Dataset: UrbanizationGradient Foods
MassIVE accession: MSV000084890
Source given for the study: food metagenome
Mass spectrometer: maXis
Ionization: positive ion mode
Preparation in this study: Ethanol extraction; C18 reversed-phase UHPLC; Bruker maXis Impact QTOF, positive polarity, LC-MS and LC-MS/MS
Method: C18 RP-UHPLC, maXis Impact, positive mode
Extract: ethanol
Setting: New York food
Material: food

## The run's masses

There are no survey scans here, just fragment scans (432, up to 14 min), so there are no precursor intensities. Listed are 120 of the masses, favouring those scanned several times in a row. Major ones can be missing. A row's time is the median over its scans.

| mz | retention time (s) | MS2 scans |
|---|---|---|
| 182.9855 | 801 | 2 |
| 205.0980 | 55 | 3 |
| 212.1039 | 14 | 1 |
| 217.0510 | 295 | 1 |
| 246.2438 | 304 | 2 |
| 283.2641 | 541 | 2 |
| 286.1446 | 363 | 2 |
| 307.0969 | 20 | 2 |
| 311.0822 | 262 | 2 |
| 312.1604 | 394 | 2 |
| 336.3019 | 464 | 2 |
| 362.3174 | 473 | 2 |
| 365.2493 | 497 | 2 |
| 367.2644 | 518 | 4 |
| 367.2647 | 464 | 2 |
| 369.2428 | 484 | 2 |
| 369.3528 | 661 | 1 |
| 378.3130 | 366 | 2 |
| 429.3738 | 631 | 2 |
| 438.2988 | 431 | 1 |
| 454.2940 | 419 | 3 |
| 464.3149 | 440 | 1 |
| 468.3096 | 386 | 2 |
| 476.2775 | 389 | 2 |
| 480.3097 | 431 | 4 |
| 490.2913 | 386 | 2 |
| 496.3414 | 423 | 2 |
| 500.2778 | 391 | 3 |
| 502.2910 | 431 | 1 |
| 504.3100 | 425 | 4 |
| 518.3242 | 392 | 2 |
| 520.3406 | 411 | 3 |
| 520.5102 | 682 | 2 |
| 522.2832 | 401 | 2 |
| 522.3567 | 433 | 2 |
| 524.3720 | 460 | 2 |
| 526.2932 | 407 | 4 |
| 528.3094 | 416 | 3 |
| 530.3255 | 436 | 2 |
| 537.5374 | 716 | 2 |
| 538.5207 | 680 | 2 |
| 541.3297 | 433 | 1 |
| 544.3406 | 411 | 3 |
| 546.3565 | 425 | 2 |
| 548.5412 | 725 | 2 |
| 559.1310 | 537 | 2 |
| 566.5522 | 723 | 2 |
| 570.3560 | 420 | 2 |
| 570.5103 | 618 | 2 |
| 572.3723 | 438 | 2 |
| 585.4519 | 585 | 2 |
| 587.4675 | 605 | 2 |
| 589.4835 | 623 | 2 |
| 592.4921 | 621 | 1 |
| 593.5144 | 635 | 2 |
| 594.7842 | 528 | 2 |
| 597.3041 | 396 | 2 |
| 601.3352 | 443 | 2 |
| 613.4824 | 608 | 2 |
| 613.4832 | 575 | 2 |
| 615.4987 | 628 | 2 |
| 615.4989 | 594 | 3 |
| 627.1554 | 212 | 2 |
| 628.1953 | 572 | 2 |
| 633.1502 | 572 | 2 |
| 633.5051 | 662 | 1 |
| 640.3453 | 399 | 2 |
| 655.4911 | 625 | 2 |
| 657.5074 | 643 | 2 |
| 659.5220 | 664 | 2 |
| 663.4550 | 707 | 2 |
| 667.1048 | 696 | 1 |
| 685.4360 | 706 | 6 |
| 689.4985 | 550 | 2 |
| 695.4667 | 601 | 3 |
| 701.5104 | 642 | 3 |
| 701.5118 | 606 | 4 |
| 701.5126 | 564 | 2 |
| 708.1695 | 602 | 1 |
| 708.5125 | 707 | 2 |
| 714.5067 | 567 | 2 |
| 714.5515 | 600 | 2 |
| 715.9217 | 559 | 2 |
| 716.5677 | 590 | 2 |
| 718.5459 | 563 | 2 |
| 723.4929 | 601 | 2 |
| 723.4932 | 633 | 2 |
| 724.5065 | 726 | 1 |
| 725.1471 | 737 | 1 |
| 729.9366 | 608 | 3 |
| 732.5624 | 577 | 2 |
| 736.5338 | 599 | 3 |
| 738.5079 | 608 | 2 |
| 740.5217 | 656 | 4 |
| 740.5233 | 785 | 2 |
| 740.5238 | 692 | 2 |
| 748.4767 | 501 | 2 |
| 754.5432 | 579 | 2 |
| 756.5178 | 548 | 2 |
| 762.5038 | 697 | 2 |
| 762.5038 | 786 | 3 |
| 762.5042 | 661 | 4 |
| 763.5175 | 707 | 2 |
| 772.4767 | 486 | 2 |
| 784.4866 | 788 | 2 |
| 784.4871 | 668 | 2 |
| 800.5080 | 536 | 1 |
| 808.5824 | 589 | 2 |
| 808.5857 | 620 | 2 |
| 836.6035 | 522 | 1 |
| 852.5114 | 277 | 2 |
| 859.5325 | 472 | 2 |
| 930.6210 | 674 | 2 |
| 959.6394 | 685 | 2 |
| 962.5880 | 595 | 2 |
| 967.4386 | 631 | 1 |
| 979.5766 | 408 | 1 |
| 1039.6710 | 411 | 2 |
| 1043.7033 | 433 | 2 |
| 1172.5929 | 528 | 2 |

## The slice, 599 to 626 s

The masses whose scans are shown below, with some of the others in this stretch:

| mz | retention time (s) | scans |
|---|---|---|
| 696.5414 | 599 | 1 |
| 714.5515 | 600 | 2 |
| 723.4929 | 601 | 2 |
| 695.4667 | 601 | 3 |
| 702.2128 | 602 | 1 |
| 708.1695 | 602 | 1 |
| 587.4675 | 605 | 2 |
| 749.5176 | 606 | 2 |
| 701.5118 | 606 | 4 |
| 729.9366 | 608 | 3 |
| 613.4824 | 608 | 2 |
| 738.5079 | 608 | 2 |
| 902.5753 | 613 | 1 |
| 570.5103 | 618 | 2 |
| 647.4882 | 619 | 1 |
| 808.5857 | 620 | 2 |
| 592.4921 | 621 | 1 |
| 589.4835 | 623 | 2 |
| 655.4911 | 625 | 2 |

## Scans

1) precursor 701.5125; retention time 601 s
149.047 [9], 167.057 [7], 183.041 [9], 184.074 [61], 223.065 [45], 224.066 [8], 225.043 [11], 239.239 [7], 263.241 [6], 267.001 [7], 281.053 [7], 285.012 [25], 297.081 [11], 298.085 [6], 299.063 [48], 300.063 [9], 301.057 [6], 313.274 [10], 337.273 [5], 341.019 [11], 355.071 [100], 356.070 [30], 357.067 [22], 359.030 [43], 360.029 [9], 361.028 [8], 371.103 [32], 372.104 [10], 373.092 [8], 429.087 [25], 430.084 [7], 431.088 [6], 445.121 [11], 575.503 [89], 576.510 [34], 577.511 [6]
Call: Reads as siloxane background ion.

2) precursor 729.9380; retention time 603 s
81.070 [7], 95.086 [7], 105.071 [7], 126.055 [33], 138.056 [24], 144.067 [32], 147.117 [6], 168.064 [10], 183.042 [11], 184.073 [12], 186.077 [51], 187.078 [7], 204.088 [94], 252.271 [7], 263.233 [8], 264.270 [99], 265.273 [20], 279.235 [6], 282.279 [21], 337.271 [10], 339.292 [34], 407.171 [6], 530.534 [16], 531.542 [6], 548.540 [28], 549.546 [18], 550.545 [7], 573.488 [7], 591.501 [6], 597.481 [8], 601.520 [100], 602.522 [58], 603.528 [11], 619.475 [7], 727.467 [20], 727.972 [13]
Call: Low-mass fragments fit 147.117 C11H15+, 144.067 C6H10NO3+, 138.056 C7H8NO2+, 105.071 C8H9+, 95.086 C7H11+, 81.070 C6H9+. Formula: undetermined. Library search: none.

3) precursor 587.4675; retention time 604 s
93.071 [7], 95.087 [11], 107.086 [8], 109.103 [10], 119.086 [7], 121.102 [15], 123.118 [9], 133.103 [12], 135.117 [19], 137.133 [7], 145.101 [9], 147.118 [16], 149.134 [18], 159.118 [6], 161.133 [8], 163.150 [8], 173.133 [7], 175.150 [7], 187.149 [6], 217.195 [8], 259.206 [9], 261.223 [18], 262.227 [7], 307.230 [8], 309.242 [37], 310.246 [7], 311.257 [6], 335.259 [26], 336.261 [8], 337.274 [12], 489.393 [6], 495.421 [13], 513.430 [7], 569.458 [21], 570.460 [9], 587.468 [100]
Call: Ion formula C37H63O5+; adduct and structure open.
Peak assignments:
- 587.468 = C37H63O5+ precursor
- 569.458 = C37H61O4+ (loss of H2O)
- 495.421 = C34H55O2+ (loss of C3H8O3)
- 335.259 = C21H35O3+
- 307.230 = C19H31O3+
- 261.223 = C18H29O+
- 187.149 = C14H19+
- 175.150 = C13H19+
- 173.133 = C13H17+
- 163.150 = C12H19+
- 161.133 = C12H17+
- 159.118 = C12H15+
- 149.134 = C11H17+
- 147.118 = C11H15+
- 145.101 = C11H13+
- 137.133 = C10H17+
- 133.103 = C10H13+
- 123.118 = C9H15+
- 121.102 = C9H13+
- 119.086 = C9H11+
- 107.086 = C8H11+
- 95.087 = C7H11+
- 93.071 = C7H9+

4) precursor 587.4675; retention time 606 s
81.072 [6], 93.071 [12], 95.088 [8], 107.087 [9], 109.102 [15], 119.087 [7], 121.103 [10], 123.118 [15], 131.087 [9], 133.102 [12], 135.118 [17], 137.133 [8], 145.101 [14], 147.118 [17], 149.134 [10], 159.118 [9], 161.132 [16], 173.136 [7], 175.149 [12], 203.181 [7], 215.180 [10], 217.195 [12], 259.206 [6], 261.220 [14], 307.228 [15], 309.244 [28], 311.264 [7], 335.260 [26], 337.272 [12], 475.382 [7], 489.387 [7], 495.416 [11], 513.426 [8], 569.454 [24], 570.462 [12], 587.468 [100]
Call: Tentative composition C37H63O5+.
Peak assignments:
- 587.468 = C37H63O5+ precursor
- 475.382 = C30H51O4+
- 335.260 = C21H35O3+
- 309.244 = C19H33O3+
- 307.228 = C19H31O3+
- 259.206 = C18H27O+
- 215.180 = C16H23+
- 203.181 = C15H23+
- 175.149 = C13H19+
- 159.118 = C12H15+
- 149.134 = C11H17+
- 147.118 = C11H15+
- 145.101 = C11H13+
- 137.133 = C10H17+
- 135.118 = C10H15+
- 133.102 = C10H13+
- 131.087 = C10H11+
- 123.118 = C9H15+
- 121.103 = C9H13+
- 119.087 = C9H11+
- 109.102 = C8H13+
- 107.087 = C8H11+
- 93.071 = C7H9+

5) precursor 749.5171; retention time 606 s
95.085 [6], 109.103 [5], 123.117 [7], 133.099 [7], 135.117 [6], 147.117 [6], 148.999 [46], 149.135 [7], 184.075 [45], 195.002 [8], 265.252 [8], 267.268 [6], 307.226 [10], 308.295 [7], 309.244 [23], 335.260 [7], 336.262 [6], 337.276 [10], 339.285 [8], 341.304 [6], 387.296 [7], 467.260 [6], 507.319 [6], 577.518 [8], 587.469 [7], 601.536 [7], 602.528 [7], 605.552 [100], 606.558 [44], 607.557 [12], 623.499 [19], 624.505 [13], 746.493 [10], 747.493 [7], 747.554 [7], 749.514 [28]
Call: Low-mass fragments fit 147.117 C11H15+, 123.117 C9H15+. Formula: undetermined. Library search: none.

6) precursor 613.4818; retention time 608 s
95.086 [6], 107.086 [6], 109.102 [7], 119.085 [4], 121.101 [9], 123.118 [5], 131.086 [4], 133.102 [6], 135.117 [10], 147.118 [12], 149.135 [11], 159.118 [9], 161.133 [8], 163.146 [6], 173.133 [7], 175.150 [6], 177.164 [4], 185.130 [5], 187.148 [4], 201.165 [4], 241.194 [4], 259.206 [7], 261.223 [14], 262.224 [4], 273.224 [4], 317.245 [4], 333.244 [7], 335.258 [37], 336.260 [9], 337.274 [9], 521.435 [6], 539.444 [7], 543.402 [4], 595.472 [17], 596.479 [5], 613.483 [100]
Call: Ion formula C39H65O5+; adduct and structure open.
Peak assignments:
- 613.483 = C39H65O5+ precursor
- 333.244 = C21H33O3+
- 273.224 = C19H29O+
- 261.223 = C18H29O+
- 259.206 = C18H27O+
- 201.165 = C15H21+
- 175.150 = C13H19+
- 173.133 = C13H17+
- 161.133 = C12H17+
- 159.118 = C12H15+
- 149.135 = C11H17+
- 147.118 = C11H15+
- 135.117 = C10H15+
- 133.102 = C10H13+
- 131.086 = C10H11+
- 123.118 = C9H15+
- 121.101 = C9H13+
- 109.102 = C8H13+
- 107.086 = C8H11+
- 95.086 = C7H11+

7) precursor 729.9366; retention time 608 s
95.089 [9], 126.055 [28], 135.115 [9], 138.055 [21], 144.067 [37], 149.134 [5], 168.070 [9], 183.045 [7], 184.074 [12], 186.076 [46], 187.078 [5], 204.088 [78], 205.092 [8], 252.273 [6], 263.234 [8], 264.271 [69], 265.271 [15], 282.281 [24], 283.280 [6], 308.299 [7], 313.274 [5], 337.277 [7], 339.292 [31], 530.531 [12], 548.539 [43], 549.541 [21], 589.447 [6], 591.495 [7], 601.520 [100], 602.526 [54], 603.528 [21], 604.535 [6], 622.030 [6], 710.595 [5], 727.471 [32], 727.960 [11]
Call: Low-mass fragments fit 149.134 C11H17+, 144.067 C6H10NO3+. Formula: undetermined. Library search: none.

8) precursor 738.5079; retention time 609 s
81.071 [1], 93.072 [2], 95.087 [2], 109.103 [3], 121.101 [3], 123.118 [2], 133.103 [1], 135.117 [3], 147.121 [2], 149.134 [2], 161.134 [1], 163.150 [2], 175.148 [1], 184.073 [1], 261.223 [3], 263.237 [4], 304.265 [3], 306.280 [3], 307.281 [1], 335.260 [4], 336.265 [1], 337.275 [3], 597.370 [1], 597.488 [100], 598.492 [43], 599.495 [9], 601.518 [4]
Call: Level 3: PE 36:5 | C41H72NO8P | [M+H]+. Sum composition; the individual chains are not resolved.

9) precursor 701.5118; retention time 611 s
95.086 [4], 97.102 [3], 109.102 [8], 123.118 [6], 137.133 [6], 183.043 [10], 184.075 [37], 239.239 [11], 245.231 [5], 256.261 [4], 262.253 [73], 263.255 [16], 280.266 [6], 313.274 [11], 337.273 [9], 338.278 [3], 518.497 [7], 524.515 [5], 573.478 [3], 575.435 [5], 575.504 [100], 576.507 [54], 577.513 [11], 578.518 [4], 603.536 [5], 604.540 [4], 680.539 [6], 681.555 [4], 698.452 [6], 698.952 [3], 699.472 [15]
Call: Low-mass fragments fit 123.118 C9H15+, 109.102 C8H13+. Formula: undetermined. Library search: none.

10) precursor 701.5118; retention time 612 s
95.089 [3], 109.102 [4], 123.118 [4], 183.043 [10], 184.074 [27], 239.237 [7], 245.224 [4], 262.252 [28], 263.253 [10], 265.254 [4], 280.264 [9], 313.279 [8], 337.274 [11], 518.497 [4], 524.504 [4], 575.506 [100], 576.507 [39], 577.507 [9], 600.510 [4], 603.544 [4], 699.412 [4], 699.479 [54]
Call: Tentatively 1-palmitoyl-2-linoleoyl-glycero-3-phosphoethanol, CCCCCC=CCC=CCCCCCCCC(=O)OC(COC(=O)CCCCCCCCCCCCCCC)COP(=O)(O)OCC or a related isomer (C39H73O8P, [M+H]+). Likely class: Glycerophospholipids.
Peak assignments:
- 575.506 = C37H67O4+
- 337.274 = C21H37O3+
- 265.254 = C18H33O+
- 183.043 = C5H12O5P+
- 123.118 = C9H15+

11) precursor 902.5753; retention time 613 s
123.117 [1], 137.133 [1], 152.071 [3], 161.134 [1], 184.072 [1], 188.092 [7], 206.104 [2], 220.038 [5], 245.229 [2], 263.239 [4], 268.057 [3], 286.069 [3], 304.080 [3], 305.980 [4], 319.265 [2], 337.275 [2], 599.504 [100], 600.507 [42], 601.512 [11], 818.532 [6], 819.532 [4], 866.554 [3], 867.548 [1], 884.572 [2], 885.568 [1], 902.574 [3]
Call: Ion formula C47H85NO13P+; adduct and structure open.

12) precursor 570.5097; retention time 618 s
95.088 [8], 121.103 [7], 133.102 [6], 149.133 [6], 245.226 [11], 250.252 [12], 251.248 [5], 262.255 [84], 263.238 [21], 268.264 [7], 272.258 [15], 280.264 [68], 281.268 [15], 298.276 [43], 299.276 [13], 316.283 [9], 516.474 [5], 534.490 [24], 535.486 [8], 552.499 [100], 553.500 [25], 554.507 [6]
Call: Mass differences fit 2 H2O to 534.490. Low-mass fragments fit 149.133 C11H17+, 133.102 C10H13+, 121.103 C9H13+. Formula: undetermined. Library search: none.

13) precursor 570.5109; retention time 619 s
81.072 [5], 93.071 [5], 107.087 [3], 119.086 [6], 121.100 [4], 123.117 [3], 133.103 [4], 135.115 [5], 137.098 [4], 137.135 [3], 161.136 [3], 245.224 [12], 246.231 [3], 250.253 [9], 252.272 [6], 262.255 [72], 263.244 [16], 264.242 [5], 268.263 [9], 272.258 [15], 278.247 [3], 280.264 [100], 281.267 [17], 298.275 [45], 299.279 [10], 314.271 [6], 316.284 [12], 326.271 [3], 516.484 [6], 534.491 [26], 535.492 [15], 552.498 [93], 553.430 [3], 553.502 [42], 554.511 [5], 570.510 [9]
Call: Mass differences fit 2 H2O to 534.491. Low-mass fragments fit 119.086 C9H11+. Formula: undetermined. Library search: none.

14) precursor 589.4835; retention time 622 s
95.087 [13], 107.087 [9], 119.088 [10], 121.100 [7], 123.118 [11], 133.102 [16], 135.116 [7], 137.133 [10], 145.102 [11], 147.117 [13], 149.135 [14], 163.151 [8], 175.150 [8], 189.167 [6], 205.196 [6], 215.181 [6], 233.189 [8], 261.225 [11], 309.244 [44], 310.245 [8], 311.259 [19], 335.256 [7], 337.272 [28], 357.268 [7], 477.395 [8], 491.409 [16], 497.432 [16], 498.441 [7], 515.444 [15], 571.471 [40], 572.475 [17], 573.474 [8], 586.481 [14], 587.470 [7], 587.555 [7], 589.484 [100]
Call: Ion formula C37H65O5+; adduct and structure open. A better scan would help confirm this.

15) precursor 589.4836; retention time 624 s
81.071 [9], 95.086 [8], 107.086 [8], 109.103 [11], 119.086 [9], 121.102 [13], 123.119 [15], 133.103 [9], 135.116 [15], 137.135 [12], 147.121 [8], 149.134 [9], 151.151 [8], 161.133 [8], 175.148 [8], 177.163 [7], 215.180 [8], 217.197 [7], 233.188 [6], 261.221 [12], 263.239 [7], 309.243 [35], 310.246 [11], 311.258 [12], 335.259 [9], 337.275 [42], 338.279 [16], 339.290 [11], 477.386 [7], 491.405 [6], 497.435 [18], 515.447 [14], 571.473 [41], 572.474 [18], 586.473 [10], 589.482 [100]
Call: Low-mass fragments fit 161.133 C12H17+, 149.134 C11H17+, 133.103 C10H13+, 121.102 C9H13+, 119.086 C9H11+, 109.103 C8H13+, 107.086 C8H11+, 95.086 C7H11+, 81.071 C6H9+. Formula: undetermined. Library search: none.

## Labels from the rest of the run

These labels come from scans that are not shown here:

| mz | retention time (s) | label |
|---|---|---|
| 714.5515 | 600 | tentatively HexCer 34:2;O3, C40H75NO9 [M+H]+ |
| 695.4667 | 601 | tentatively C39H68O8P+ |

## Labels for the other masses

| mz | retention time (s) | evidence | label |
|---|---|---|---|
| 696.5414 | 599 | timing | probably [M+H-H2O]+ of the molecule that gives 714.5515 (tentatively HexCer 34:2;O3) |
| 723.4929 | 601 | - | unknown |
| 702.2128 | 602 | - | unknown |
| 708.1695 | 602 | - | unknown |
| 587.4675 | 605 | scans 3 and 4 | C37H63O5+ |
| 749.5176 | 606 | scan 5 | unknown |
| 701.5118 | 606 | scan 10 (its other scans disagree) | tentatively 1-palmitoyl-2-linoleoyl-glycero-3-phosphoethanol or an isomer, C39H73O8P [M+H]+ |
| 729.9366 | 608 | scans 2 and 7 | unknown |
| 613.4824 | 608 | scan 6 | C39H65O5+ |
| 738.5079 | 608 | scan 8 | PE 36:5, C41H72NO8P [M+H]+ |
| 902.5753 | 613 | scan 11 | probably C47H85NO13P+ |
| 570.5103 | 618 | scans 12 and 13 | unknown |
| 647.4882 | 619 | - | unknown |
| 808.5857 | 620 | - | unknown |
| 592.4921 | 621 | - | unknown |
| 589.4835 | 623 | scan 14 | probably C37H65O5+ |
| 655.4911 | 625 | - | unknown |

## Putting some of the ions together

- At 600 s, 2 masses probably come from one molecule, tentatively HexCer 34:2;O3 (C40H75NO9): 714.5515 [M+H]+ and 696.5414 [M+H-H2O]+.